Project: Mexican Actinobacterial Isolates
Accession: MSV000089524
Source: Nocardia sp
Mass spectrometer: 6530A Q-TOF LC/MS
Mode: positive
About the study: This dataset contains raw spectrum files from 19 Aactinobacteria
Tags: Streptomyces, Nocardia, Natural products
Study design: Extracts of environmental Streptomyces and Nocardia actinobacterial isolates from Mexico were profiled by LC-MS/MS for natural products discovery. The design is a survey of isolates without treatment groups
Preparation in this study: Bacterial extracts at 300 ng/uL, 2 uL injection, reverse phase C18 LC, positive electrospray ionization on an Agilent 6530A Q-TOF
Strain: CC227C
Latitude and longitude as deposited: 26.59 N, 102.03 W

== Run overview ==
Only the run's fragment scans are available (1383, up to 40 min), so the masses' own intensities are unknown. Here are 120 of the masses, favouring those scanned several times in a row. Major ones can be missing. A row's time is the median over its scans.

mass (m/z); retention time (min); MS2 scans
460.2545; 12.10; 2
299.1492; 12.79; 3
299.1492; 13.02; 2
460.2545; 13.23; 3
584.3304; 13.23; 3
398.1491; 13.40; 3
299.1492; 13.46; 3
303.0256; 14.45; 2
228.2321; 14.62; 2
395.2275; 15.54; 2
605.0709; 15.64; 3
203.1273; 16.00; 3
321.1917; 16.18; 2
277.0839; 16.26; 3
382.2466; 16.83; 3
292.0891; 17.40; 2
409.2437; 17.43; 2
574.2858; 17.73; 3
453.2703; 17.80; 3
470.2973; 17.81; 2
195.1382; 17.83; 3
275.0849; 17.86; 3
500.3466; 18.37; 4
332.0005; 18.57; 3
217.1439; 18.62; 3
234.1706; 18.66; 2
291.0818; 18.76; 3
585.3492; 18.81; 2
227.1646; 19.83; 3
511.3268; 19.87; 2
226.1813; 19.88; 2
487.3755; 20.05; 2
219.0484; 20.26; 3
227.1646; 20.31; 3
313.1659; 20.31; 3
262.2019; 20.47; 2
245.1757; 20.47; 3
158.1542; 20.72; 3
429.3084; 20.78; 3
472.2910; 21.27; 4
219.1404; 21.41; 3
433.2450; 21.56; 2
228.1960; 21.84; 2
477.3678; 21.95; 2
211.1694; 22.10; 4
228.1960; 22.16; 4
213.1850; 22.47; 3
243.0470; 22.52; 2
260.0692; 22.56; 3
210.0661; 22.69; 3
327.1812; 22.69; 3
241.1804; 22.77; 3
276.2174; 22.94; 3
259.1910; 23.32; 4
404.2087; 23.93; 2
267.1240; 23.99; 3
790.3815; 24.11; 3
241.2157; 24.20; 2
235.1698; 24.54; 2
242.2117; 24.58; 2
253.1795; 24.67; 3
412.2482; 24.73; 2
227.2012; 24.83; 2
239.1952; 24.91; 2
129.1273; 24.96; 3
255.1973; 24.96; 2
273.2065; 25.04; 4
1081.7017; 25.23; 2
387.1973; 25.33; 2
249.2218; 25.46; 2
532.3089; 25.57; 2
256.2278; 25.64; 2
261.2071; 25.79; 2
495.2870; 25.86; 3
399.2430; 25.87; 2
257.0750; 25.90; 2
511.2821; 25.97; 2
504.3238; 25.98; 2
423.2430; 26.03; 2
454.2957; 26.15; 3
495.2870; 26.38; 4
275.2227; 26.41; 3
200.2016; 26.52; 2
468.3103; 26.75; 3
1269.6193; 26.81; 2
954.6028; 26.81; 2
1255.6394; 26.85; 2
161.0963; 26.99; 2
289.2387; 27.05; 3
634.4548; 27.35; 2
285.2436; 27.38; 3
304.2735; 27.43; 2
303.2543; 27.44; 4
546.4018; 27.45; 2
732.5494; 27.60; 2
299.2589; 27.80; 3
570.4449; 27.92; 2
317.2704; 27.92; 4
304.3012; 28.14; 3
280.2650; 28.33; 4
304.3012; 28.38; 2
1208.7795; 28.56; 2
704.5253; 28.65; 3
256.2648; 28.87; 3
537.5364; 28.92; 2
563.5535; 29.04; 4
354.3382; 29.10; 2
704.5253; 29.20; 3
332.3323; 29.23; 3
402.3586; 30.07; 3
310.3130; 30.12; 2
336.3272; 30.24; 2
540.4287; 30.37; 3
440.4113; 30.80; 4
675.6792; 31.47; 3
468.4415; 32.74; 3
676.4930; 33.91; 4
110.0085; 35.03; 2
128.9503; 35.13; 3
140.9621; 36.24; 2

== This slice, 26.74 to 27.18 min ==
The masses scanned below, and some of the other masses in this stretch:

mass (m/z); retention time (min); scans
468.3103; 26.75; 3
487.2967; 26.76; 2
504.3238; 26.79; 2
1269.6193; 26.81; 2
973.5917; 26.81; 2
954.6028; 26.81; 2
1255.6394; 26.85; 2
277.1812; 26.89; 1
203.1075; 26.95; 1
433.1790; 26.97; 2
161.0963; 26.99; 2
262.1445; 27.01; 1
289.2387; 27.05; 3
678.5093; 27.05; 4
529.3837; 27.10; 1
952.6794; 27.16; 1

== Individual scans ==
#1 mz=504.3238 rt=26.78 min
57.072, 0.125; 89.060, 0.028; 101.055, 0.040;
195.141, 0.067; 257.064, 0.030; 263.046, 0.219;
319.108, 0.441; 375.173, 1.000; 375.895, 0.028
[M+NH4]+ of C29H43O4P; best candidate, uncertain: CC(C)(C)c1cc2c(c(C(C)(C)C)c1)OP(=O)(O)Oc1c(cc(C(C)(C)C)cc1C(C)(C)C)C2. Estimated probability 0.59.
Chance of each structure for C29H43O4P [M+NH4]+:
CC(C)(C)c1cc2c(c(C(C)(C)C)c1)OP(=O)(O)Oc1c(cc(C(C)(C)C)cc1C(C)(C)C)C2: 59%
not listed: 41%
Peaks:
375.173 = C21H28O4P+
319.108 = C17H20O4P+
57.072 = C4H9+

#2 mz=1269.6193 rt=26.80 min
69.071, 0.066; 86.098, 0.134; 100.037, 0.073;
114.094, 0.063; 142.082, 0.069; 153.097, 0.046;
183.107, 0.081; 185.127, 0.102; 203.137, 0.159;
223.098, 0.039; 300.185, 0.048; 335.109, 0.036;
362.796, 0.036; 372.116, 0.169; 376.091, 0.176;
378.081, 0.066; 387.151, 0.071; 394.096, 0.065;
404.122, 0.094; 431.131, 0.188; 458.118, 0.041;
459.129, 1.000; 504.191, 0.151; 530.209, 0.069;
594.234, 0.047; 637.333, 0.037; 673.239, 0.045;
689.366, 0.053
C62H85N12O17+; most likely C62H84N12O17 as [M+H]+. No structure assigned. Estimated probability 0.84. Class: Peptidomimetics.
Peaks:
86.098 = C5H12N+
69.071 = C5H9+

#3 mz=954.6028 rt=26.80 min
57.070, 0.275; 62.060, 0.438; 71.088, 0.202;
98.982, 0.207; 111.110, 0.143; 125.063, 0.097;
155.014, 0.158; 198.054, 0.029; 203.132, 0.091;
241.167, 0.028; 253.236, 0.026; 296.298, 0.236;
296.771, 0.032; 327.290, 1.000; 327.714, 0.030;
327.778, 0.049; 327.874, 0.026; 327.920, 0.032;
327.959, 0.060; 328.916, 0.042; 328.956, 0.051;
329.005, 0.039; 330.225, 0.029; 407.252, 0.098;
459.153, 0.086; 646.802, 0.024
Fragments with one fitting formula: 62.060 C2H8NO+, 57.070 C4H9+.

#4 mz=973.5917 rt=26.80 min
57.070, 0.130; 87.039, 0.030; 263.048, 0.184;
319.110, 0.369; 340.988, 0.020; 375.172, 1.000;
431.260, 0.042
Comes out with scan 1, and together they fit one molecule, C29H43O4P, as [M+NH4]+ there and [2M+H]+ here. The ion is then C58H87O8P2+.
Peaks:
57.070 = C4H9+

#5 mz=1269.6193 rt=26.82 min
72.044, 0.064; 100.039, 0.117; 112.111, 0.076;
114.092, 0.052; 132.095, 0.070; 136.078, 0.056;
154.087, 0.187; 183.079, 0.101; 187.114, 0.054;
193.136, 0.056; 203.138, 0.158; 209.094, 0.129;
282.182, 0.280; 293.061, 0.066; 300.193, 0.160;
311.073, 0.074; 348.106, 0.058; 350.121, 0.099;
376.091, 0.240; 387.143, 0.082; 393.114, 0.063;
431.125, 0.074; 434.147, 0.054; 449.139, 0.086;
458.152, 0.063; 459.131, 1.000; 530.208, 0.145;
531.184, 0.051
[M+H]+ of C62H84N12O17; a weak lead is RSP 01, Cc1c2oc3c(C)ccc(C(=O)NC4C(=O)NC(C(C)C)C(=O)N5CCCC5C(=O)N(C)CC(=O)N(C)C(C(C)C)C(=O)OC4C)c3nc-2c(C(=O)NC2C(=O)NC(C(C)C)C(=O)N3C(=O)CCC3C(=O)N(C)CC(=O)N(C)C(C(C)C)C(=O)OC2C)c(N)c1=O or something close to it. Estimated probability 0.51. Class: Peptidomimetics.
Peaks:
187.114 = C13H15O+
183.079 = C13H11O+
154.087 = C8H12NO2+
114.092 = C6H12NO+
112.111 = C7H14N+
100.039 = C4H6NO2+
72.044 = C3H6NO+

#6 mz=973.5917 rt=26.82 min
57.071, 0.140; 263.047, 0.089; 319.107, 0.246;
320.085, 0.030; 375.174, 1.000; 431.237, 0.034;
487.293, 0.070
Comes out with scan 1, and the two masses fit one molecule, C29H43O4P, as [M+NH4]+ there and [2M+H]+ here. That would make the ion C58H87O8P2+.
Peaks:
57.071 = C4H9+

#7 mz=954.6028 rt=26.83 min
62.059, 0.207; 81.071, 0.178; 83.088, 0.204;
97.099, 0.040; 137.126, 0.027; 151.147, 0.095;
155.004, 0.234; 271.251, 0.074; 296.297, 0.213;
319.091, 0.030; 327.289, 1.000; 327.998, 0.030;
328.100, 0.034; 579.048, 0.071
Fragments with one fitting formula: 81.071 C6H9+, 62.059 C2H8NO+.

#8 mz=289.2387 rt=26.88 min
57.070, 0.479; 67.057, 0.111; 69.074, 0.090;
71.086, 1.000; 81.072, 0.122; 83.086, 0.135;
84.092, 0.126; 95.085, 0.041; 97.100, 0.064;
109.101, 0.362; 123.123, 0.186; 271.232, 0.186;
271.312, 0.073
A weak lead: MG 13:0, C16H32O4, [M+H]+. Estimated probability 0.53.
Peaks:
109.101 = C8H13+
97.100 = C7H13+
95.085 = C7H11+
83.086 = C6H11+
81.072 = C6H9+
71.086 = C5H11+
57.070 = C4H9+

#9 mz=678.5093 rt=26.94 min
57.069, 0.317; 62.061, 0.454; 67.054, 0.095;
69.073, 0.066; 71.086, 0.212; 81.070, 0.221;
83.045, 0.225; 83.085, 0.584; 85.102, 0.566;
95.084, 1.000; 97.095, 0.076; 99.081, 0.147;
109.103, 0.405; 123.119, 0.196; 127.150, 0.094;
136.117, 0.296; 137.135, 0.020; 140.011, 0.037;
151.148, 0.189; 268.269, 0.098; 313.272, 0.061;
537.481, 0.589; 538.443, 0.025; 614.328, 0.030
phosphatidylethanolamine; PE 31:0; C36H72NO8P; [M+H]+.
Peaks:
313.272 = C19H37O3+
151.148 = C11H19+
127.150 = C9H19+
123.119 = C9H15+
99.081 = C6H11O+
95.084 = C7H11+
85.102 = C6H13+
83.085 = C6H11+
81.070 = C6H9+
71.086 = C5H11+
67.054 = C5H7+
62.061 = C2H8NO+
57.069 = C4H9+

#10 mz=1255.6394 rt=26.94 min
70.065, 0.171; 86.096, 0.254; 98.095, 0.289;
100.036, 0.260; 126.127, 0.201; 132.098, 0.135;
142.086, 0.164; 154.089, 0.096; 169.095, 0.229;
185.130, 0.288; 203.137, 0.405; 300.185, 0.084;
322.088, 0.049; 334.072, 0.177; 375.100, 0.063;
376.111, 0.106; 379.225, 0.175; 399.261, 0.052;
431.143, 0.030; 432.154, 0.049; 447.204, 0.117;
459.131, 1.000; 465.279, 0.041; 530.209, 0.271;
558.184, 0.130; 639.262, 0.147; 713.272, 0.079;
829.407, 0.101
Likely Actinomycin D, Cc1c2oc3c(C)ccc(C(=O)NC4C(=O)NC(C(C)C)C(=O)N5CCCC5C(=O)N(C)CC(=O)N(C)C(C(C)C)C(=O)OC4C)c3nc-2c(C(=O)NC2C(=O)NC(C(C)C)C(=O)N3CCCC3C(=O)N(C)CC(=O)N(C)C(C(C)C)C(=O)OC2C)c(N)c1=O or a close isomer (C62H86N12O16, [M+H]+). Estimated probability 0.77. Class: Peptidomimetics.
Peaks:
185.130 = C9H17N2O2+
142.086 = C7H12NO2+
126.127 = C8H16N+
98.095 = C6H12N+
86.096 = C5H12N+
70.065 = C4H8N+

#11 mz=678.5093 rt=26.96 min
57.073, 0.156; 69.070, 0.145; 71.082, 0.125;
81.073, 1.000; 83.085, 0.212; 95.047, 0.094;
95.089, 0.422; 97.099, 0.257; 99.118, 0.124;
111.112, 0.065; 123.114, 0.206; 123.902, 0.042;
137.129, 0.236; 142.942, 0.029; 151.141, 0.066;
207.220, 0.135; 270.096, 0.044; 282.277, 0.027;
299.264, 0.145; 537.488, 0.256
Ion formula C36H73NO8P+; adduct and structure open. Much of the strong signal is not assigned to this ion.

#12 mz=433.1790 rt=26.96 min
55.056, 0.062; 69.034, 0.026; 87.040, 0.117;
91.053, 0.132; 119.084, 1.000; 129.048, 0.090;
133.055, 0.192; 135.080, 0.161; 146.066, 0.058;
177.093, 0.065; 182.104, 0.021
Fragments with one fitting formula: 55.056 C4H7+. Formula candidates: C22H29N2O5S+, score 0.14.

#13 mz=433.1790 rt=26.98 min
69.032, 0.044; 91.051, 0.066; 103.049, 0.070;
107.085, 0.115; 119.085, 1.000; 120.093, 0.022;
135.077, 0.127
Formula candidates: C22H29N2O5S+, score 0.19.

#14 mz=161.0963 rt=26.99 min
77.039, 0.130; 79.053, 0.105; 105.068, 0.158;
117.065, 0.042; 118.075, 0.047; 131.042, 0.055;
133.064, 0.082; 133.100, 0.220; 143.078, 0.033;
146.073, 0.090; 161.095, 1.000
Ion formula C11H13O+; adduct and structure open. Estimated probability 1.00.
Peaks:
161.095 = C11H13O+ (precursor)
133.100 = C10H13+
133.064 = C9H9O+
105.068 = C8H9+
79.053 = C6H7+
77.039 = C6H5+

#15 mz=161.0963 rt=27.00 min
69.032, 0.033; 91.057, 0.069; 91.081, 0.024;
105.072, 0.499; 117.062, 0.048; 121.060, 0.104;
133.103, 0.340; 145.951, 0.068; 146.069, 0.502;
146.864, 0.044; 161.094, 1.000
Ion formula C11H13O+; adduct and structure open. A better scan would help confirm this.

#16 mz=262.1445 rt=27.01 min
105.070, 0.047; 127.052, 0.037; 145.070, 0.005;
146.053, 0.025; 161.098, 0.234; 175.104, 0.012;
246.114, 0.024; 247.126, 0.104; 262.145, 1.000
Ion formula C15H20NO3+; adduct and structure open. Another ion of the same compound would help confirm this. Estimated probability 0.95.
Peaks:
262.145 = C15H20NO3+ (precursor)
246.114 = C14H16NO3+
161.098 = C11H13O+
105.070 = C8H9+

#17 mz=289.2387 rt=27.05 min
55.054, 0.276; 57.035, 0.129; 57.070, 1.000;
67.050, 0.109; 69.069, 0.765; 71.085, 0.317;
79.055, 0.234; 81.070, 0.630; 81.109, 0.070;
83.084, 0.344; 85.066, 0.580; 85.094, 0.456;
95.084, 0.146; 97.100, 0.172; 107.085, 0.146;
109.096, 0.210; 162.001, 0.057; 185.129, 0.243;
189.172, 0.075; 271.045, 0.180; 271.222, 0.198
C16H33O4+; most likely C16H32O4 as [M+H]+. No structure assigned. Estimated probability 0.91.
Peaks:
107.085 = C8H11+
97.100 = C7H13+
95.084 = C7H11+
85.066 = C5H9O+
83.084 = C6H11+
81.070 = C6H9+
79.055 = C6H7+
71.085 = C5H11+
69.069 = C5H9+
57.070 = C4H9+
57.035 = C3H5O+
55.054 = C4H7+

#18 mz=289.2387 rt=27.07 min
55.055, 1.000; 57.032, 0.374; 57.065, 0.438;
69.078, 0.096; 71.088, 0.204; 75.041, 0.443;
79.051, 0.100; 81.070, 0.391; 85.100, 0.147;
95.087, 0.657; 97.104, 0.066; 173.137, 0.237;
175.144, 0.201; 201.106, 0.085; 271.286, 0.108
A weak lead: MG 13:0, C16H32O4, [M+H]+. Estimated probability 0.53.
Peaks:
95.087 = C7H11+
85.100 = C6H13+
81.070 = C6H9+
57.032 = C3H5O+
55.055 = C4H7+

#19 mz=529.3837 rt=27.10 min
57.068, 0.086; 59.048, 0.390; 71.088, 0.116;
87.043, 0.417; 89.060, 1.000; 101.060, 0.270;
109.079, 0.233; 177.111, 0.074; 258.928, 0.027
Fragments with one fitting formula: 89.060 C4H9O2+, 87.043 C4H7O2+, 59.048 C3H7O+. Formula candidates: C28H53N2O7+, score 0.27.

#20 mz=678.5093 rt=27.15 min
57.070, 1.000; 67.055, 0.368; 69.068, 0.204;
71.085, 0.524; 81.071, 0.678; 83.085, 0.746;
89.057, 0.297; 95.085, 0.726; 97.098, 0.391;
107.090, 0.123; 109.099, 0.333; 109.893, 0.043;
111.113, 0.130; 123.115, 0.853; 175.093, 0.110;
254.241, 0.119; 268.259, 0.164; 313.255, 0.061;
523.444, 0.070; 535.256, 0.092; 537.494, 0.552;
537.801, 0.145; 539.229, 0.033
[M+H]+ of PE 31:0, C36H72NO8P (rule-based lipid annotation).
Peaks:
523.444 = C29H64O5P+
313.255 = C22H33O+
123.115 = C9H15+
95.085 = C7H11+
83.085 = C6H11+
81.071 = C6H9+
71.085 = C5H11+
69.068 = C5H9+
67.055 = C5H7+
57.070 = C4H9+

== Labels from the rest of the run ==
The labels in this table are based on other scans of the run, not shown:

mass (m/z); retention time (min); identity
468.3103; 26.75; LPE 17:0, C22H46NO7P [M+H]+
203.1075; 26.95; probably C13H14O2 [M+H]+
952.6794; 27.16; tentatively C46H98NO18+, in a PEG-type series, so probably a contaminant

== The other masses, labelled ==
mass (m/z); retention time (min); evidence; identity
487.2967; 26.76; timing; probably [M+H]+ of the molecule that gives 504.3238 (C29H43O4P), usually a lab contaminant
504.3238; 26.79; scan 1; tentatively CC(C)(C)c1cc2c(c(C(C)(C)C)c1)OP(=O)(O)Oc1c(cc(C(C)(C)C)cc1C(C)(C)C)C2, C29H43O4P [M+NH4]+, usually a lab contaminant
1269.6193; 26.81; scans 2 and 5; tentatively RSP 01 or an isomer, C62H84N12O17 [M+H]+
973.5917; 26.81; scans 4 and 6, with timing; probably [2M+H]+ of the molecule that gives 504.3238 (C29H43O4P), usually a lab contaminant
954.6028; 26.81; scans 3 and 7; unlabelled
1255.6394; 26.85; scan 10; likely Actinomycin D or an isomer, C62H86N12O16 [M+H]+
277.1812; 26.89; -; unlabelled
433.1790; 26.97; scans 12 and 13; unlabelled
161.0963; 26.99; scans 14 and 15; C11H13O+
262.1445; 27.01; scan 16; probably C15H20NO3+
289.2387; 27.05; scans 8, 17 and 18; tentatively MG 13:0, C16H32O4 [M+H]+, often an added standard
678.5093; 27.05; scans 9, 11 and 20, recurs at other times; PE 31:0, C36H72NO8P [M+H]+ (perhaps background, or a peak's tail)
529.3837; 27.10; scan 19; unlabelled

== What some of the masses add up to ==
- At 26.79 min, 3 masses probably come from one molecule, tentatively CC(C)(C)c1cc2c(c(C(C)(C)C)c1)OP(=O)(O)Oc1c(cc(C(C)(C)C)cc1C(C)(C)C)C2 (C29H43O4P), usually a lab contaminant: 504.3238 [M+NH4]+, 487.2967 [M+H]+ and 973.5917 [2M+H]+.